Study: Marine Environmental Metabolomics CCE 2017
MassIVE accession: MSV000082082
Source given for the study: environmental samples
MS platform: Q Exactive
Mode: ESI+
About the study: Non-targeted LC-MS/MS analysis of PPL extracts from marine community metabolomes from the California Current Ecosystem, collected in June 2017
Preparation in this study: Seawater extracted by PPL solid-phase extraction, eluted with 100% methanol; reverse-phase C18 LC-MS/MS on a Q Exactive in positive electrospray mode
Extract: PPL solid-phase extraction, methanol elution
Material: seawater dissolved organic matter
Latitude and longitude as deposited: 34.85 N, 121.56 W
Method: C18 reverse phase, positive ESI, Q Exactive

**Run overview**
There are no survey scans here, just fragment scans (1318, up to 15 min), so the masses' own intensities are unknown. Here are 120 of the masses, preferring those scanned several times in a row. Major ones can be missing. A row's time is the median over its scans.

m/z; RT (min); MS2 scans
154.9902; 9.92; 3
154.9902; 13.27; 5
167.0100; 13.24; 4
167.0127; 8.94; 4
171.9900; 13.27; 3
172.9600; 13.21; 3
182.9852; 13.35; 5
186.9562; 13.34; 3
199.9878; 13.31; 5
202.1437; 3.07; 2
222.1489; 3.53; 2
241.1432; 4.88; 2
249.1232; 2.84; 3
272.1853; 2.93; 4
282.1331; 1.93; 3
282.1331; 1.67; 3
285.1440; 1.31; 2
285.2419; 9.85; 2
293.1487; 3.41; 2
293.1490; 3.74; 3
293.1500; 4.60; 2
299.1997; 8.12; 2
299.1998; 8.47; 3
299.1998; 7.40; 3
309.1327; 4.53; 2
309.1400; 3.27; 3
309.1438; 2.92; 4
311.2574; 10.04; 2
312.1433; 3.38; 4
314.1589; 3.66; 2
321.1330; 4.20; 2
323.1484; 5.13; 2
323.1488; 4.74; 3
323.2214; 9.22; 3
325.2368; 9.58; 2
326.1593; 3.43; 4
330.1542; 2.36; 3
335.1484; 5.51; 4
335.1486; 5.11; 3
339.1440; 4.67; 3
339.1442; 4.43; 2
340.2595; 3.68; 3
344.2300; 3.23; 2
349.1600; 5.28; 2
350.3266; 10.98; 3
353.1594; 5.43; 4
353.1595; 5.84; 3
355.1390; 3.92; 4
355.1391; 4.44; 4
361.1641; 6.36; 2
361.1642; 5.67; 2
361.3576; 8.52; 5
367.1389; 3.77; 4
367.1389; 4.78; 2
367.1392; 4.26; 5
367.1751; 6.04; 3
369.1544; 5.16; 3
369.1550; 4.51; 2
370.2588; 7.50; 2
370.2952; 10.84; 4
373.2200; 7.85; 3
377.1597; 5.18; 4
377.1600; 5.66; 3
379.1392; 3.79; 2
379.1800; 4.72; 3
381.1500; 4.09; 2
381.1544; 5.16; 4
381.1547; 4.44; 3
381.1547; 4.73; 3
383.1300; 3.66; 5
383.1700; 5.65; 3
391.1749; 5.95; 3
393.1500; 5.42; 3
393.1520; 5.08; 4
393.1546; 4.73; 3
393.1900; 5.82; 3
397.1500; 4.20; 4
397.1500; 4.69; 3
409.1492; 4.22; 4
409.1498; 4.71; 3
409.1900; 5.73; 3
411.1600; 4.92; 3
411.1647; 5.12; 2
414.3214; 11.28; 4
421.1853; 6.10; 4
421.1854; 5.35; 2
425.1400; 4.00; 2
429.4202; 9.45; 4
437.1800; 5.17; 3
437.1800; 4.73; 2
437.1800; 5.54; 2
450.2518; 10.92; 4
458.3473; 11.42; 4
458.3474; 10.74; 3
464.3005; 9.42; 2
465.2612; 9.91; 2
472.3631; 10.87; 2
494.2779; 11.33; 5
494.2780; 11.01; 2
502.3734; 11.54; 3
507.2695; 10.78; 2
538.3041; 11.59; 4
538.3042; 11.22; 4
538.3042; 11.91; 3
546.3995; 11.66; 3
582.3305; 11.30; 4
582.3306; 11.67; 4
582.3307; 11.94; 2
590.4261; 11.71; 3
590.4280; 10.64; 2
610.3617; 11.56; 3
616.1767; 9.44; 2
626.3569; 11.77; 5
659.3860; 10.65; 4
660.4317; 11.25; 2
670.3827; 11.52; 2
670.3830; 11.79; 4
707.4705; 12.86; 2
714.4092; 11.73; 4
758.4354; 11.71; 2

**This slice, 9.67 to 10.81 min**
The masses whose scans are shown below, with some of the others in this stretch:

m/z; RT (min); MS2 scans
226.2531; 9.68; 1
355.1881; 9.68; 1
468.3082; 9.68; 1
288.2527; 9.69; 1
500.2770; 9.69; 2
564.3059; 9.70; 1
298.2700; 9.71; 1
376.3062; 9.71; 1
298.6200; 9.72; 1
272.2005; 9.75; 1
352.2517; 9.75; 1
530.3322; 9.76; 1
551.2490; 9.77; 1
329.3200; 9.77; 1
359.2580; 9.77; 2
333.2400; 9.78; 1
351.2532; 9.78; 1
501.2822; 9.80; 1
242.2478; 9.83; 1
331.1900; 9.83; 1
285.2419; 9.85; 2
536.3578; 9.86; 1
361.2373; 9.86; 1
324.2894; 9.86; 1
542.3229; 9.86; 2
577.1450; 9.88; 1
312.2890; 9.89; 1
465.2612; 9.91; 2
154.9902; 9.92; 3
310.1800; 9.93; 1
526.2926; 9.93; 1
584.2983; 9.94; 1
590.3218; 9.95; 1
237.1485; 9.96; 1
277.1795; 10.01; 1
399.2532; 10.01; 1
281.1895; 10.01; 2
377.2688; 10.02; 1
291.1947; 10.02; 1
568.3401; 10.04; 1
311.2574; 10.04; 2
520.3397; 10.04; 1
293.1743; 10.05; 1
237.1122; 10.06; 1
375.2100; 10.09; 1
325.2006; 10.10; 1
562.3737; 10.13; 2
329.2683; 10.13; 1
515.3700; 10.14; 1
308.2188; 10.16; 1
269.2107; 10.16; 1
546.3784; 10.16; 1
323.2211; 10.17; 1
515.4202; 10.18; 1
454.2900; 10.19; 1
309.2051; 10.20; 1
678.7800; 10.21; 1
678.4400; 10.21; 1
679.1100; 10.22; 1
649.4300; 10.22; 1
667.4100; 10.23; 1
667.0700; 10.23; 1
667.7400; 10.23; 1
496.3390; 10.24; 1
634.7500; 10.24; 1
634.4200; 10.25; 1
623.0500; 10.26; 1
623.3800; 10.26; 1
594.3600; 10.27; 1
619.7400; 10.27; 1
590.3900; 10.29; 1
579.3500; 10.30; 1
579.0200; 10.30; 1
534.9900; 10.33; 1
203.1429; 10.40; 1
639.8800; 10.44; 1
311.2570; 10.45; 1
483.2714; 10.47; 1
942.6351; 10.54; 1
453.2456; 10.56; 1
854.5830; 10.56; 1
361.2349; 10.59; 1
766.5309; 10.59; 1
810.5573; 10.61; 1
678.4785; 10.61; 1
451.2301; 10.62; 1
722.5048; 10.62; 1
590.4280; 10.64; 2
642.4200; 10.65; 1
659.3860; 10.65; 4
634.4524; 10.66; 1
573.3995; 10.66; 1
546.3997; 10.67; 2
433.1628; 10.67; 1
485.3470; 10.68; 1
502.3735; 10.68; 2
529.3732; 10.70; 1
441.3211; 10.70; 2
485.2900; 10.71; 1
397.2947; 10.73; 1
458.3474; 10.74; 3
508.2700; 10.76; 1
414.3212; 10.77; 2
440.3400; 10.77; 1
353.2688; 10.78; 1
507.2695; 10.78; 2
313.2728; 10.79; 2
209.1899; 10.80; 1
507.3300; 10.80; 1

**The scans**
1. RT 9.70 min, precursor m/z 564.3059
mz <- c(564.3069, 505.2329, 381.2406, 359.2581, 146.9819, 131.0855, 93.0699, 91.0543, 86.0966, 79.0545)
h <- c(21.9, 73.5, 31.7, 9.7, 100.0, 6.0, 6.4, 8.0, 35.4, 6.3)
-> Assigned ions: 505.2329 C25H39NaO7P+, 359.2581 C23H35O3+, 146.9819 C2H5NaO4P+, 93.0699 C7H9+, 91.0543 C7H7+, 86.0966 C5H12N+. Probably LPC 20:5, C28H48NO7P, as [M+Na]+.

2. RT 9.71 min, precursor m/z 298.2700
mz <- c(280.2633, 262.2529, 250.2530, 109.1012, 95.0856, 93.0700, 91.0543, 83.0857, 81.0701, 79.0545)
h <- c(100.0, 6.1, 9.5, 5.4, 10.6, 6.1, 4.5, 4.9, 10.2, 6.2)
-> Low-mass fragments fit 95.0856 C7H11+, 93.0700 C7H9+, 81.0701 C6H9+, 79.0545 C6H7+.

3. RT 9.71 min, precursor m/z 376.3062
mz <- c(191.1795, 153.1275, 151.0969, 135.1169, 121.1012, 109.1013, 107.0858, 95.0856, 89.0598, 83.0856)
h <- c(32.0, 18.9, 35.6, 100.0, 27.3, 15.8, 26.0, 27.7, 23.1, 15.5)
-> Peaks explained: 151.0969 C6H15O4+, 135.1169 C10H15+. Ion C20H42NO5+, likely [M+NH4]+ of C20H38O5; structure open.

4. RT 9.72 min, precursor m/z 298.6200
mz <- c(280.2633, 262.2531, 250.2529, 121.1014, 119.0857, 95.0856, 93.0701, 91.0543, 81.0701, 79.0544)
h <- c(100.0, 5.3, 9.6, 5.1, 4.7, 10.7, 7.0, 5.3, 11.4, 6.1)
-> Low-mass fragments fit 95.0856 C7H11+, 93.0701 C7H9+, 91.0543 C7H7+, 81.0701 C6H9+, 79.0544 C6H7+.

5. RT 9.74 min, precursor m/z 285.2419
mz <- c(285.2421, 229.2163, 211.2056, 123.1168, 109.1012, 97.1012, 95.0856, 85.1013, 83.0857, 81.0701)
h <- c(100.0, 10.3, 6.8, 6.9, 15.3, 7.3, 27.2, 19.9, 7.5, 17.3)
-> Fragment formulas: 95.0856 C7H11+, 85.1013 C6H13+, 81.0701 C6H9+. Tentatively the lipid MG 14:0 (C17H34O4, [M+H-H2O]+).

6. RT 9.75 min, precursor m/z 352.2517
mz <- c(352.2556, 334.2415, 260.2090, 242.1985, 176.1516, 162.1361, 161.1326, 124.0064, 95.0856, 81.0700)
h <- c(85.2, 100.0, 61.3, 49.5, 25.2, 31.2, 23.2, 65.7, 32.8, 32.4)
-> Losses from the precursor: H2O to 334.2415. Low-mass fragments fit 161.1326 C12H17+, 95.0856 C7H11+, 81.0700 C6H9+.

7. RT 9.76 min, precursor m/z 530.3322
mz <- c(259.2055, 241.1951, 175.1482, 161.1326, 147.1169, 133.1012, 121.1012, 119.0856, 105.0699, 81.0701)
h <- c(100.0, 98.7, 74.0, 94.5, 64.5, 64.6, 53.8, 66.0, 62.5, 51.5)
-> Fragment formulas: 259.2055 C18H27O+, 241.1951 C18H25+, 175.1482 C13H19+, 161.1326 C12H17+. Ion C27H48NO9+, likely [M+NH4]+ of C27H44O9; structure open.

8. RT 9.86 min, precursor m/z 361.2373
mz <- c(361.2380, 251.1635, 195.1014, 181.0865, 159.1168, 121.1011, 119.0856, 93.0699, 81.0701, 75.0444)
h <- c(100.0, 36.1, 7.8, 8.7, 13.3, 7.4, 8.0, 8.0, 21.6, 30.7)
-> Fragment formulas: 251.1635 C15H23O3+, 181.0865 C10H13O3+, 159.1168 C12H15+, 119.0856 C9H11+, 81.0701 C6H9+, 75.0444 C3H7O2+. Ion formula C22H33O4+; adduct and structure open.

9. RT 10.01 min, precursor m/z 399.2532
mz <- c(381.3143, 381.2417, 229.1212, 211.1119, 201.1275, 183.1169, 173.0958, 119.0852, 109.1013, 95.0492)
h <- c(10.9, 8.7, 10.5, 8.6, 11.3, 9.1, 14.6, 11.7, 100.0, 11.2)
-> Peaks explained: 173.0958 C12H13O+, 119.0852 C9H11+, 109.1013 C8H13+. Ion formula C25H35O4+; adduct and structure open. Class: Prenol lipids.

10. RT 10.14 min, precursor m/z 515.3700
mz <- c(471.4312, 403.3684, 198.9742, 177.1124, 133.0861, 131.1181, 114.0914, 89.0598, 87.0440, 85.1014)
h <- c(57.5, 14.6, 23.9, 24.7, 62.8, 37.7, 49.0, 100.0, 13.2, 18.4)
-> Low-mass fragments fit 133.0861 C6H13O3+, 131.1181 C6H15N2O+, 114.0914 C6H12NO+, 89.0598 C4H9O2+, 85.1014 C6H13+.

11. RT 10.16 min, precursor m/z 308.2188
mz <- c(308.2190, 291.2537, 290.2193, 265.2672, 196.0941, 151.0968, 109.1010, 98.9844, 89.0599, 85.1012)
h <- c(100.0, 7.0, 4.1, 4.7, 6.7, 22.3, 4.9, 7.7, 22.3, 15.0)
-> Ion formula C16H31NNaO3+; adduct and structure open. This ion alone may not settle the call.

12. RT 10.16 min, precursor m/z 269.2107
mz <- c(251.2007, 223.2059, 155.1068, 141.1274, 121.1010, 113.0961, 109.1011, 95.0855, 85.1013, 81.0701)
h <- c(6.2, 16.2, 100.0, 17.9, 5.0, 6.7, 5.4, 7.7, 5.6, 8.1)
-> Assigned ions: 155.1068 C9H15O2+, 141.1274 C9H17O+. Ion formula C16H29O3+; adduct and structure open.

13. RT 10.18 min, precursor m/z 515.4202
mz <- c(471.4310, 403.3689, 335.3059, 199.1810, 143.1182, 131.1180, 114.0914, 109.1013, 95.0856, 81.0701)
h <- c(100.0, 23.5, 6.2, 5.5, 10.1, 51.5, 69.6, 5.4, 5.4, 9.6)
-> Ion C32H55N2O3+, likely [M+H]+ of C32H54N2O3; structure open. Class: Prenol lipids.

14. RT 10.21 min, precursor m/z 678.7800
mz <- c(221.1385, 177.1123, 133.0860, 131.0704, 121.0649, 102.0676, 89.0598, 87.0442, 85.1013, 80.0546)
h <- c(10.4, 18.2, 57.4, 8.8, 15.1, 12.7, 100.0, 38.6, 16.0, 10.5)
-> Low-mass fragments fit 133.0860 C6H13O3+, 121.0649 C8H9O+, 89.0598 C4H9O2+, 87.0442 C4H7O2+, 85.1013 C6H13+.

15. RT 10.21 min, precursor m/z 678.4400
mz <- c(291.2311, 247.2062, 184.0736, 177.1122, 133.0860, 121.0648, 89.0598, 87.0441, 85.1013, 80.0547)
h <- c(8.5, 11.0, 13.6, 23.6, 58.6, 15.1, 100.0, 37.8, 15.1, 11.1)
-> Fragments: 133.0860 C6H13O3+, 89.0598 C4H9O2+. Ion C34H64NO12+, likely [M+NH4]+ of C34H60O12; structure open.
Ranked candidates for C34H60O12 [M+NH4]+: 0.08 CCCCCCCCCc1ccc(OCCOCCOCCOCCOCCOCCOCCOCCOCCOC(=O)O)cc1 (in silico); 0.04 CCCCCCCCc1ccc(OCCOCCOCCOCCOCCOCCOCCOCCOCCOCC(=O)O)cc1; 0.04 CCCCCCCC(=O)c1ccc(OCCOCCOCCOCCOCCOCCOCCOCCOCCOCCO)cc1; 0.84 not listed

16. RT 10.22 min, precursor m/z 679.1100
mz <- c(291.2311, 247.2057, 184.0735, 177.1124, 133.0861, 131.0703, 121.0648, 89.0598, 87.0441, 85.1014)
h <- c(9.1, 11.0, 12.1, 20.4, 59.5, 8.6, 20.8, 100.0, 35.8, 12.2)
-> Tentative formulas, best first: C27H28NaO19+ 0.29; C24H27N2O21+ 0.14; C22H32O22P+ 0.08. Low-mass fragments fit 133.0861 C6H13O3+, 121.0648 C8H9O+, 89.0598 C4H9O2+, 87.0441 C4H7O2+, 85.1014 C6H13+.

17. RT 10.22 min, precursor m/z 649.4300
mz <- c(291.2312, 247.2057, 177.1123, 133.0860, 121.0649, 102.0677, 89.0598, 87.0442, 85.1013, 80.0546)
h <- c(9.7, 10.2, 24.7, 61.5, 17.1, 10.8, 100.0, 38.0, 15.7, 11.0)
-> Tentative formulas, best first: C37H61O9+ 0.73. If right, neutral C37H60O9, [M+H]+. Under C37H61O9+: assigned product ions: 247.2057 C17H27O+, 121.0649 C8H9O+, 87.0442 C4H7O2+, 85.1013 C6H13+.

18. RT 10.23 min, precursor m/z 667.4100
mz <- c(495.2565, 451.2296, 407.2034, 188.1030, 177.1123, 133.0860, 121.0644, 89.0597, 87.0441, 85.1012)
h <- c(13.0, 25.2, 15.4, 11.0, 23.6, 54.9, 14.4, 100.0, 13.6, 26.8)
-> Low-mass fragments fit 133.0860 C6H13O3+, 89.0597 C4H9O2+, 87.0441 C4H7O2+, 85.1012 C6H13+.

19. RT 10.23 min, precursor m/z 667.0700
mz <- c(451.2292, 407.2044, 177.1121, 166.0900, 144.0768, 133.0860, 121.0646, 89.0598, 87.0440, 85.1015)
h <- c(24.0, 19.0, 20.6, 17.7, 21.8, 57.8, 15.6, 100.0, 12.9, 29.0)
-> Low-mass fragments fit 144.0768 C5H10N3O2+, 133.0860 C6H13O3+, 89.0598 C4H9O2+, 87.0440 C4H7O2+, 85.1015 C6H13+.

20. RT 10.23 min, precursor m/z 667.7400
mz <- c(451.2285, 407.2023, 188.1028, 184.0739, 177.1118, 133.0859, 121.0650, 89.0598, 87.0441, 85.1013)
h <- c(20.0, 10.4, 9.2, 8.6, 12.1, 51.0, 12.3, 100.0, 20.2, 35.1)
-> Low-mass fragments fit 133.0859 C6H13O3+, 121.0650 C8H9O+, 89.0598 C4H9O2+, 87.0441 C4H7O2+, 85.1013 C6H13+.

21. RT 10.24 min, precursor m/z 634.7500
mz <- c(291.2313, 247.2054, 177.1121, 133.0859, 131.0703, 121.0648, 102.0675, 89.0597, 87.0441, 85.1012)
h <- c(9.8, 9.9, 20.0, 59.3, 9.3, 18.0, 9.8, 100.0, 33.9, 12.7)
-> Low-mass fragments fit 133.0859 C6H13O3+, 121.0648 C8H9O+, 89.0597 C4H9O2+, 87.0441 C4H7O2+, 85.1012 C6H13+.

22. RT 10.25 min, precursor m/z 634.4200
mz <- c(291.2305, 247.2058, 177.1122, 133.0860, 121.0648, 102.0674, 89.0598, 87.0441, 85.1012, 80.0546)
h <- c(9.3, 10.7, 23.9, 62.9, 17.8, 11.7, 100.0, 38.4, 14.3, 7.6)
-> Low-mass fragments fit 133.0860 C6H13O3+, 121.0648 C8H9O+, 89.0598 C4H9O2+, 87.0441 C4H7O2+, 85.1012 C6H13+.

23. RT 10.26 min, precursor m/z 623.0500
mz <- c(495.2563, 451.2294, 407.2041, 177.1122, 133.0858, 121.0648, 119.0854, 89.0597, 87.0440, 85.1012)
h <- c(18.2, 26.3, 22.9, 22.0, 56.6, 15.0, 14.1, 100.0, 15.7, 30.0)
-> Low-mass fragments fit 133.0858 C6H13O3+, 121.0648 C8H9O+, 89.0597 C4H9O2+, 87.0440 C4H7O2+, 85.1012 C6H13+.

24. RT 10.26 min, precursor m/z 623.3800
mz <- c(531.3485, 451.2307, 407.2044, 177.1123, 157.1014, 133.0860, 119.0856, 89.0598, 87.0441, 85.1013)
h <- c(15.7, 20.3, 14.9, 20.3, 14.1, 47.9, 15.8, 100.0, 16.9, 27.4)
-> Low-mass fragments fit 133.0860 C6H13O3+, 119.0856 C9H11+, 89.0598 C4H9O2+, 87.0441 C4H7O2+, 85.1013 C6H13+.

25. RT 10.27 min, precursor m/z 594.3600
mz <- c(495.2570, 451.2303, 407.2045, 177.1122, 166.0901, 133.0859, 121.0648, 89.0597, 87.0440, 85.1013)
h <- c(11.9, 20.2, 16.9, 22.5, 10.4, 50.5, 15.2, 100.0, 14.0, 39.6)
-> Low-mass fragments fit 133.0859 C6H13O3+, 121.0648 C8H9O+, 89.0597 C4H9O2+, 87.0440 C4H7O2+, 85.1013 C6H13+.

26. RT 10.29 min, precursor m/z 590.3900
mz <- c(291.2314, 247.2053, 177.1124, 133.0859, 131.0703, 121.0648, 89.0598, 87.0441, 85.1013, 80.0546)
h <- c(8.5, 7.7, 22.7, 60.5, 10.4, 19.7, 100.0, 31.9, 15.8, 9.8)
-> Tentative formulas, best first: C30H56NO10+ 0.75. Under C30H56NO10+: peaks explained: 133.0859 C6H13O3+, 89.0598 C4H9O2+.

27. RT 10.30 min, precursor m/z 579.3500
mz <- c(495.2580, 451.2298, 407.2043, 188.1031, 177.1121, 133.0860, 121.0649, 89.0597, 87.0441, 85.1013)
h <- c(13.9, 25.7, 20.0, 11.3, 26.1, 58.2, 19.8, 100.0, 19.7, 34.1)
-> Low-mass fragments fit 133.0860 C6H13O3+, 121.0649 C8H9O+, 89.0597 C4H9O2+, 87.0441 C4H7O2+, 85.1013 C6H13+.

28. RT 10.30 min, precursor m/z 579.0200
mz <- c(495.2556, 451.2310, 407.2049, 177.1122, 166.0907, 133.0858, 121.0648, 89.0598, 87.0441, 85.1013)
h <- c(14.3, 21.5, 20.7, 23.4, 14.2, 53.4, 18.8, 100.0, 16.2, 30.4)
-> Tentative formulas, best first: C14H21NaO21P+ 0.09. Low-mass fragments fit 133.0858 C6H13O3+, 121.0648 C8H9O+, 89.0598 C4H9O2+, 87.0441 C4H7O2+, 85.1013 C6H13+.

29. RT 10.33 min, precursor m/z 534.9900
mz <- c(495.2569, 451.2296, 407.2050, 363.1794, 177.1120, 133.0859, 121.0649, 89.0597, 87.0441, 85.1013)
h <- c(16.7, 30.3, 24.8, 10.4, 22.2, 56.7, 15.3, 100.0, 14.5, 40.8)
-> Low-mass fragments fit 133.0859 C6H13O3+, 121.0649 C8H9O+, 89.0597 C4H9O2+, 87.0441 C4H7O2+, 85.1013 C6H13+.

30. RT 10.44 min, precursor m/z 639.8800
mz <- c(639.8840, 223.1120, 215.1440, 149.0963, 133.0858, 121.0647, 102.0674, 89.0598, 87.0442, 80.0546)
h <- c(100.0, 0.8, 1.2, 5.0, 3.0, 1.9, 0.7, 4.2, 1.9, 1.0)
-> Low-mass fragments fit 149.0963 C10H13O+, 133.0858 C6H13O3+, 121.0647 C8H9O+, 89.0598 C4H9O2+, 87.0442 C4H7O2+.

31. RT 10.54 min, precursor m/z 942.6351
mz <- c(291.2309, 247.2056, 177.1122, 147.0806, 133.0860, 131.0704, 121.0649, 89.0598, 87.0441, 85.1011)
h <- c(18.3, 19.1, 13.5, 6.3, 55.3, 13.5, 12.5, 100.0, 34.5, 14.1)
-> Assigned ions: 133.0860 C6H13O3+, 89.0598 C4H9O2+, 87.0441 C4H7O2+. [M+NH4]+ of C47H88O17; a weak lead is CCCCCCCCCc1ccc(OCCOCCOCCOCCOCCOCCOCCOCCOCCOCCOCCOCCOCCOCCOCCOCCO)cc1 or something close to it.
Ranked candidates for C47H88O17 [M+NH4]+: 0.37 CCCCCCCCCc1ccc(OCCOCCOCCOCCOCCOCCOCCOCCOCCOCCOCCOCCOCCOCCOCCOCCO)cc1; 0.07 CCCCCCC(C)(C)c1ccc(OCCOCCOCCOCCOCCOCCOCCOCCOCCOCCOCCOCCOCCOCCOCCOCCO)cc1; 0.06 CCCCCC(C)(CC)c1ccc(OCCOCCOCCOCCOCCOCCOCCOCCOCCOCCOCCOCCOCCOCCOCCOCCO)cc1; 0.06 CCCC(C)(CC(C)C)c1ccc(OCCOCCOCCOCCOCCOCCOCCOCCOCCOCCOCCOCCOCCOCCOCCOCCO)cc1; 0.44 not listed

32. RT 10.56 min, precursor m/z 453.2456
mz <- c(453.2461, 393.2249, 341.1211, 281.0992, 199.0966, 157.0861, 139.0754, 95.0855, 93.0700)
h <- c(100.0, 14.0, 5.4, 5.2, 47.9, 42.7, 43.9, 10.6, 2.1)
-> Peaks explained: 393.2249 C20H34NaO6+, 341.1211 C14H22NaO8+, 199.0966 C10H15O4+, 157.0861 C8H13O3+, 139.0754 C8H11O2+, 95.0855 C7H11+. Ion C22H38NaO8+, likely [M+Na]+ of C22H38O8; structure open.

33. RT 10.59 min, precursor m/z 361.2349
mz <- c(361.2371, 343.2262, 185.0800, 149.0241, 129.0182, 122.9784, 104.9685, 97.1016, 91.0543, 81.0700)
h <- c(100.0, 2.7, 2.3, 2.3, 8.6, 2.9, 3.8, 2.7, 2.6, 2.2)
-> Assigned ions: 129.0182 C5H5O4+, 97.1016 C7H13+, 91.0543 C7H7+. Ion formula probably C20H34NaO4+.

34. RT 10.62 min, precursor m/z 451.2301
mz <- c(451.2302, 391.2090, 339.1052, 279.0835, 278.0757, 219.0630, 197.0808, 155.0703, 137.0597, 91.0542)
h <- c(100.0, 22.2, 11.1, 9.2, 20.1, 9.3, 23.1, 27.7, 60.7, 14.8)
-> Assigned product ions: 197.0808 C10H13O4+, 155.0703 C8H11O3+, 137.0597 C8H9O2+. Ion C22H36NaO8+, likely [M+Na]+ of C22H36O8; structure open. Class: Carboxylic acids and derivatives.

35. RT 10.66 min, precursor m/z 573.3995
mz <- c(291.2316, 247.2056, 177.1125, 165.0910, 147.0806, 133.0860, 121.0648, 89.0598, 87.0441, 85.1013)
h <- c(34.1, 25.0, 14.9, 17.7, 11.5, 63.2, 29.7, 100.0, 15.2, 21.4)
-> Assigned ions: 291.2316 C19H31O2+, 247.2056 C17H27O+, 121.0648 C8H9O+, 85.1013 C6H13+. Ion formula C31H57O9+; adduct and structure open. Class: Phenol ethers.

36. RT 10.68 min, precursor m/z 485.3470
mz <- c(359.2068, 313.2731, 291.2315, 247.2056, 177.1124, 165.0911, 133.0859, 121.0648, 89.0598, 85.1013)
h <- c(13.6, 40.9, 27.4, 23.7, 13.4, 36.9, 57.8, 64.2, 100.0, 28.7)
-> Peaks explained: 313.2731 C19H37O3+, 165.0911 C10H13O2+, 121.0648 C8H9O+, 85.1013 C6H13+. [M+H]+ of C27H48O7; a weak lead is CCCCCCCCCc1ccc(OCCOCCOCCOCCOCCOCCO)cc1 or something close to it. Class: Benzene and substituted derivatives.
Ranked candidates for C27H48O7 [M+H]+: 0.12 CCCCCCCCCc1ccc(OCCOCCOCCOCCOCCOCCO)cc1; 0.12 CCCCCCC(C)(C)c1ccc(OCCOCCOCCOCCOCCOCCO)cc1; 0.76 not listed

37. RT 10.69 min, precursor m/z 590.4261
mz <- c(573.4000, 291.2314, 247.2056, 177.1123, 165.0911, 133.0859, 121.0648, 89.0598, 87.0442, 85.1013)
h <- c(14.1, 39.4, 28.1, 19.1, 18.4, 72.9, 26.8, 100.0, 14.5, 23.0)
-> Assigned product ions: 291.2314 C19H31O2+, 247.2056 C17H27O+, 165.0911 C10H13O2+, 121.0648 C8H9O+, 87.0442 C4H7O2+, 85.1013 C6H13+. [M+NH4]+ of C31H56O9; a weak lead is CCCCCCCCCc1ccc(OCCOCCOCCOCCOCCOCCOCCOCCO)cc1 or something close to it. Class: Phenol ethers.
Ranked candidates for C31H56O9 [M+NH4]+: 0.26 CCCCCCCCCc1ccc(OCCOCCOCCOCCOCCOCCOCCOCCO)cc1; 0.20 CCCCCCC(C)(C)c1ccc(OCCOCCOCCOCCOCCOCCOCCOCCO)cc1; 0.54 not listed

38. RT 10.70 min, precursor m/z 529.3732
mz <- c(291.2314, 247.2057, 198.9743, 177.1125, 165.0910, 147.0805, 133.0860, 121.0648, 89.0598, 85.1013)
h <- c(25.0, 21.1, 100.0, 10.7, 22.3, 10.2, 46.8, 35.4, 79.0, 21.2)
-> Fragment formulas: 291.2314 C19H31O2+, 165.0910 C10H13O2+, 121.0648 C8H9O+, 85.1013 C6H13+. Ion formula C29H53O8+; adduct and structure open.

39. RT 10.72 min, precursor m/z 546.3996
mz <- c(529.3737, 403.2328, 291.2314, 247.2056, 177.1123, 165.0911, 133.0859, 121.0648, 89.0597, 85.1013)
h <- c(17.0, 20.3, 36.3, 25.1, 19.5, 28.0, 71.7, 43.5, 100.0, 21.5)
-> Assigned ions: 291.2314 C19H31O2+, 247.2056 C17H27O+, 165.0911 C10H13O2+, 121.0648 C8H9O+. [M+NH4]+ of C29H52O8; a weak lead is CCCCCCCCCc1ccc(OCCOCCOCCOCCOCCOCCOCCO)cc1 or something close to it. Class: Benzene and substituted derivatives.
Ranked candidates for C29H52O8 [M+NH4]+: 0.22 CCCCCCCCCc1ccc(OCCOCCOCCOCCOCCOCCOCCO)cc1; 0.18 CCCCCCC(C)(C)c1ccc(OCCOCCOCCOCCOCCOCCOCCO)cc1; 0.60 not listed

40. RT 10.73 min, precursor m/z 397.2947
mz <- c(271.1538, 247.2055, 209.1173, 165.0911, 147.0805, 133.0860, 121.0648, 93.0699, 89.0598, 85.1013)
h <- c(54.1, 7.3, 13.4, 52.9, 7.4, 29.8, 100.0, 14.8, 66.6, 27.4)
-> Assigned ions: 271.1538 C14H23O5+, 165.0911 C10H13O2+, 121.0648 C8H9O+. Ion C23H41O5+, likely [M+H]+ of C23H40O5; structure open.
Ranked candidates for C23H40O5 [M+H]+: 0.25 CCCCCCC(C)(C)c1ccc(OCCOCCOCCOCCO)cc1; 0.19 nonoxynol 4, CCCCCCCCCc1ccc(OCCOCCOCCOCCO)cc1; 0.56 not listed

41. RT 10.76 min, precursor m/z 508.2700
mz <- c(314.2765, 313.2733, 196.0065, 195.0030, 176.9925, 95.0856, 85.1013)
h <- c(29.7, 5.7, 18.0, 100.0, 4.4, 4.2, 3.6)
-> Tentatively the lipid LPG 16:0 (C22H45O9P, [M+Na]+). The selected precursor is its M+1 isotope peak.

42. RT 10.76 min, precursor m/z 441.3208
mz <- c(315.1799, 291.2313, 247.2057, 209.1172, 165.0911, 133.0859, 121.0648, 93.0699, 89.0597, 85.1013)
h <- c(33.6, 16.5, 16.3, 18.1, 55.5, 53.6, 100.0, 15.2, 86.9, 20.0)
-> Ion C25H45O6+, likely [M+H]+ of C25H44O6; structure open. Class: Benzene and substituted derivatives.
Ranked candidates for C25H44O6 [M+H]+: 0.23 CCCCCCC(C)(C)c1ccc(OCCOCCOCCOCCOCCO)cc1; 0.22 CCCCCCCCCc1ccc(OCCOCCOCCOCCOCCO)cc1; 0.55 not listed

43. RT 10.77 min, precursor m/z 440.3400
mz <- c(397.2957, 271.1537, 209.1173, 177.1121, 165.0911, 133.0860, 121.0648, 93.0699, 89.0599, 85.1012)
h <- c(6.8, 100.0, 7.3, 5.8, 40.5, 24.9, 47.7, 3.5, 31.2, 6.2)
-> Low-mass fragments fit 133.0860 C6H13O3+, 121.0648 C8H9O+, 89.0599 C4H9O2+, 85.1012 C6H13+.

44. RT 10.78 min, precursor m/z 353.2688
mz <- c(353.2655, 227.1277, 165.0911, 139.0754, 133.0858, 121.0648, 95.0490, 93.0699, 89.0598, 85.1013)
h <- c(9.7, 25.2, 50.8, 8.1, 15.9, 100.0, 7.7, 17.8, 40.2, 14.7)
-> Fragment formulas: 227.1277 C12H19O4+, 165.0911 C10H13O2+, 121.0648 C8H9O+. Ion C21H37O4+, likely [M+H]+ of C21H36O4; structure open.
Ranked candidates for C21H36O4 [M+H]+: 0.20 2-[2-[2-(4-nonylphenoxy)ethoxy]ethoxy]ethanol, CCCCCCCCCc1ccc(OCCOCCOCCO)cc1; 0.07 CCCCCCC(C)(C)c1ccc(OCCOCCOCCO)cc1; 0.73 not listed

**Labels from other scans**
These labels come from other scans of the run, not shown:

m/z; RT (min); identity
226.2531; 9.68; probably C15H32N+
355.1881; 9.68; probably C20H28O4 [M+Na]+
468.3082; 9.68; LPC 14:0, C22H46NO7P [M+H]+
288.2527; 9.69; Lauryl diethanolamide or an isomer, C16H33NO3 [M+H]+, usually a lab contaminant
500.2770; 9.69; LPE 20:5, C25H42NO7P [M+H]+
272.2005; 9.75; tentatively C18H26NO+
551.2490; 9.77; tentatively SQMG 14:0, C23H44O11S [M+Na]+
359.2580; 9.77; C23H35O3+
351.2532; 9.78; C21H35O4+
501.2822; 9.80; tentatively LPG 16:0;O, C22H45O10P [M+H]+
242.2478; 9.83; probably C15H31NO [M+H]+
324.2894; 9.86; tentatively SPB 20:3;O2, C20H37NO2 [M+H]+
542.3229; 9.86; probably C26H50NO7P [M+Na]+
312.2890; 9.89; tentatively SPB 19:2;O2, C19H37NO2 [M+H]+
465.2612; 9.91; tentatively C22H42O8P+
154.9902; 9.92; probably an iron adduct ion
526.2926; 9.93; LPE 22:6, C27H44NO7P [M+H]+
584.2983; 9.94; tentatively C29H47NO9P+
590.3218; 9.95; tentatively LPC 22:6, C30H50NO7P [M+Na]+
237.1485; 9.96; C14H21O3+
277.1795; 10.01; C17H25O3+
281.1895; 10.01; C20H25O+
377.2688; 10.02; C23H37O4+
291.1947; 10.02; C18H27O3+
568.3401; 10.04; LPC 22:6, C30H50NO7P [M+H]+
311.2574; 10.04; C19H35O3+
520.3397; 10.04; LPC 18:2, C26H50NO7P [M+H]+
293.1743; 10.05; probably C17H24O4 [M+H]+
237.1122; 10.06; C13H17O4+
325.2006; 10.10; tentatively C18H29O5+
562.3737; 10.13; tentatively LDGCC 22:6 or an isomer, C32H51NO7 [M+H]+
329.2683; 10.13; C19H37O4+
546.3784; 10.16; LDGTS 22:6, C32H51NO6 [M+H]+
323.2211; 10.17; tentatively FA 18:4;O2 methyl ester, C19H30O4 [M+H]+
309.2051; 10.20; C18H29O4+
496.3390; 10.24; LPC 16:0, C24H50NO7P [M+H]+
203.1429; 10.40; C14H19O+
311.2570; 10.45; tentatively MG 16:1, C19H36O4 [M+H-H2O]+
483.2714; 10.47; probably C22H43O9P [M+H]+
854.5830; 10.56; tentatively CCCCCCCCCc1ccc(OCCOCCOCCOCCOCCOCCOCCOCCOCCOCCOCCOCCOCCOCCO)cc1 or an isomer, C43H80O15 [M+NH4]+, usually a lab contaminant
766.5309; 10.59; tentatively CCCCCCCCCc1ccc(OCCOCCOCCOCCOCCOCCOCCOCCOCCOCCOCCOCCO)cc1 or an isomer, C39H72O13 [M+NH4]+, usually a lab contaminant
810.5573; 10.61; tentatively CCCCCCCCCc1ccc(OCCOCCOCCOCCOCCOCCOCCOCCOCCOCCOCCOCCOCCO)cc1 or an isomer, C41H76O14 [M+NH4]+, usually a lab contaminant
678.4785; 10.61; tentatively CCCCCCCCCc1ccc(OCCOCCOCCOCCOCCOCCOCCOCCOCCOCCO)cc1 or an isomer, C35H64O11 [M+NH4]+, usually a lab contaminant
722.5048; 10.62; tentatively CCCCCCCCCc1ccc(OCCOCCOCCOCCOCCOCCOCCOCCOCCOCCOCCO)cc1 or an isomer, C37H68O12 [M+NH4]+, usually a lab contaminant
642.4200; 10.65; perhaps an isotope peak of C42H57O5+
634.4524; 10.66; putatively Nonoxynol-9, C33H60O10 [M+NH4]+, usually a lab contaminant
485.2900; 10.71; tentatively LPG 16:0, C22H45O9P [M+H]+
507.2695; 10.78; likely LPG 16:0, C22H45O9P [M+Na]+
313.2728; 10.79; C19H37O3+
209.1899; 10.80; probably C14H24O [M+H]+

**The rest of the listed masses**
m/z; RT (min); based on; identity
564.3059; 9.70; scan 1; likely LPC 20:5, C28H48NO7P [M+Na]+
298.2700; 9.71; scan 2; not assigned
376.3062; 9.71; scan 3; probably C20H38O5 [M+NH4]+
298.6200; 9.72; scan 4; not assigned
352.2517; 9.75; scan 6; not assigned
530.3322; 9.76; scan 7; probably C27H44O9 [M+NH4]+
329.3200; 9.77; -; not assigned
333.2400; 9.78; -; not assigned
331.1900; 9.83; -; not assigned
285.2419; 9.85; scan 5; tentatively MG 14:0, C17H34O4 [M+H-H2O]+
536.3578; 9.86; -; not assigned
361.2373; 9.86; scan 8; C22H33O4+
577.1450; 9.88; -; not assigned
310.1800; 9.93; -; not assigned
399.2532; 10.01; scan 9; C25H35O4+
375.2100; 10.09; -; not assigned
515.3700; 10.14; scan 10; not assigned
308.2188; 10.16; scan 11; probably C16H31NNaO3+
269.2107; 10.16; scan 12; C16H29O3+
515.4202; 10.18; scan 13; probably C32H54N2O3 [M+H]+
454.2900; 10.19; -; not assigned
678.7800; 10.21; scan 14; not assigned
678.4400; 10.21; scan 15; probably C34H60O12 [M+NH4]+
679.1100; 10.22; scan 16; not assigned
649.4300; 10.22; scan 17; not assigned
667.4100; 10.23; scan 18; not assigned
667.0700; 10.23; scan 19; not assigned
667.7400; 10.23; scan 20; not assigned
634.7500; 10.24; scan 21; not assigned
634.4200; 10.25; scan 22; not assigned
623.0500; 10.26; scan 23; not assigned
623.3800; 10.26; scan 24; not assigned
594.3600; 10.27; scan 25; not assigned
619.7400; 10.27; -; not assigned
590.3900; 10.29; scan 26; not assigned
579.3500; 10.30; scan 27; not assigned
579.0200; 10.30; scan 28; not assigned
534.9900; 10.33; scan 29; not assigned
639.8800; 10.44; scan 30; not assigned
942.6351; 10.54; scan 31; tentatively CCCCCCCCCc1ccc(OCCOCCOCCOCCOCCOCCOCCOCCOCCOCCOCCOCCOCCOCCOCCOCCO)cc1 or an isomer, C47H88O17 [M+NH4]+, usually a lab contaminant
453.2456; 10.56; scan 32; probably C22H38O8 [M+Na]+
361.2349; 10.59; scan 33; tentatively C20H34NaO4+
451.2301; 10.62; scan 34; probably C22H36O8 [M+Na]+
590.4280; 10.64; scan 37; tentatively CCCCCCCCCc1ccc(OCCOCCOCCOCCOCCOCCOCCOCCO)cc1 or an isomer, C31H56O9 [M+NH4]+, usually a lab contaminant
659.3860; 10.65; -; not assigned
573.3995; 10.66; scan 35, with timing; probably [M+H]+ of the molecule that gives 590.4280 (tentatively CCCCCCCCCc1ccc(OCCOCCOCCOCCOCCOCCOCCOCCO)cc1 or an isomer), usually a lab contaminant
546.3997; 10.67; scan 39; tentatively CCCCCCCCCc1ccc(OCCOCCOCCOCCOCCOCCOCCO)cc1 or an isomer, C29H52O8 [M+NH4]+, usually a lab contaminant
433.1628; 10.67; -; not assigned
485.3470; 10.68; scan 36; tentatively CCCCCCCCCc1ccc(OCCOCCOCCOCCOCCOCCO)cc1 or an isomer, C27H48O7 [M+H]+, usually a lab contaminant
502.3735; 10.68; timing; probably [M+NH4]+ of the molecule that gives 485.3470 (tentatively CCCCCCCCCc1ccc(OCCOCCOCCOCCOCCOCCO)cc1 or an isomer), usually a lab contaminant
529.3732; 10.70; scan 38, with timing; probably [M+H]+ of the molecule that gives 546.3997 (tentatively CCCCCCCCCc1ccc(OCCOCCOCCOCCOCCOCCOCCO)cc1 or an isomer), usually a lab contaminant
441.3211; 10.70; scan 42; probably C25H44O6 [M+H]+, in a PEG-type series, so probably a contaminant
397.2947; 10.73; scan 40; probably C23H40O5 [M+H]+, in a PEG-type series, so probably a contaminant
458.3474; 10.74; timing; probably [M+NH4]+ of the molecule that gives 441.3211 (C25H44O6), in a PEG-type series, so probably a contaminant
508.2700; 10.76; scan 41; perhaps an isotope peak of C22H45NaO9P+
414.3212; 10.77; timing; probably [M+NH4]+ of the molecule that gives 397.2947 (C23H40O5), in a PEG-type series, so probably a contaminant
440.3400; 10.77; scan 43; not assigned
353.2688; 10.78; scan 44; probably C21H36O4 [M+H]+, in a PEG-type series, so probably a contaminant
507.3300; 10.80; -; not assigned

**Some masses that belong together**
- At 10.64 min, 2 masses probably come from one molecule, tentatively CCCCCCCCCc1ccc(OCCOCCOCCOCCOCCOCCOCCOCCO)cc1 or an isomer (C31H56O9), usually a lab contaminant: 590.4280 [M+NH4]+ and 573.3995 [M+H]+.
- At 10.67 min, 2 masses probably come from one molecule, tentatively CCCCCCCCCc1ccc(OCCOCCOCCOCCOCCOCCOCCO)cc1 or an isomer (C29H52O8), usually a lab contaminant: 546.3997 [M+NH4]+ and 529.3732 [M+H]+.
- At 10.68 min, 2 masses probably come from one molecule, tentatively CCCCCCCCCc1ccc(OCCOCCOCCOCCOCCOCCO)cc1 or an isomer (C27H48O7), usually a lab contaminant: 485.3470 [M+H]+ and 502.3735 [M+NH4]+.
- At 10.70 min, 2 masses probably come from one molecule, C25H44O6, in a PEG-type series, so probably a contaminant: 441.3211 [M+H]+ and 458.3474 [M+NH4]+.
- At 10.73 min, 2 masses probably come from one molecule, C23H40O5, in a PEG-type series, so probably a contaminant: 397.2947 [M+H]+ and 414.3212 [M+NH4]+.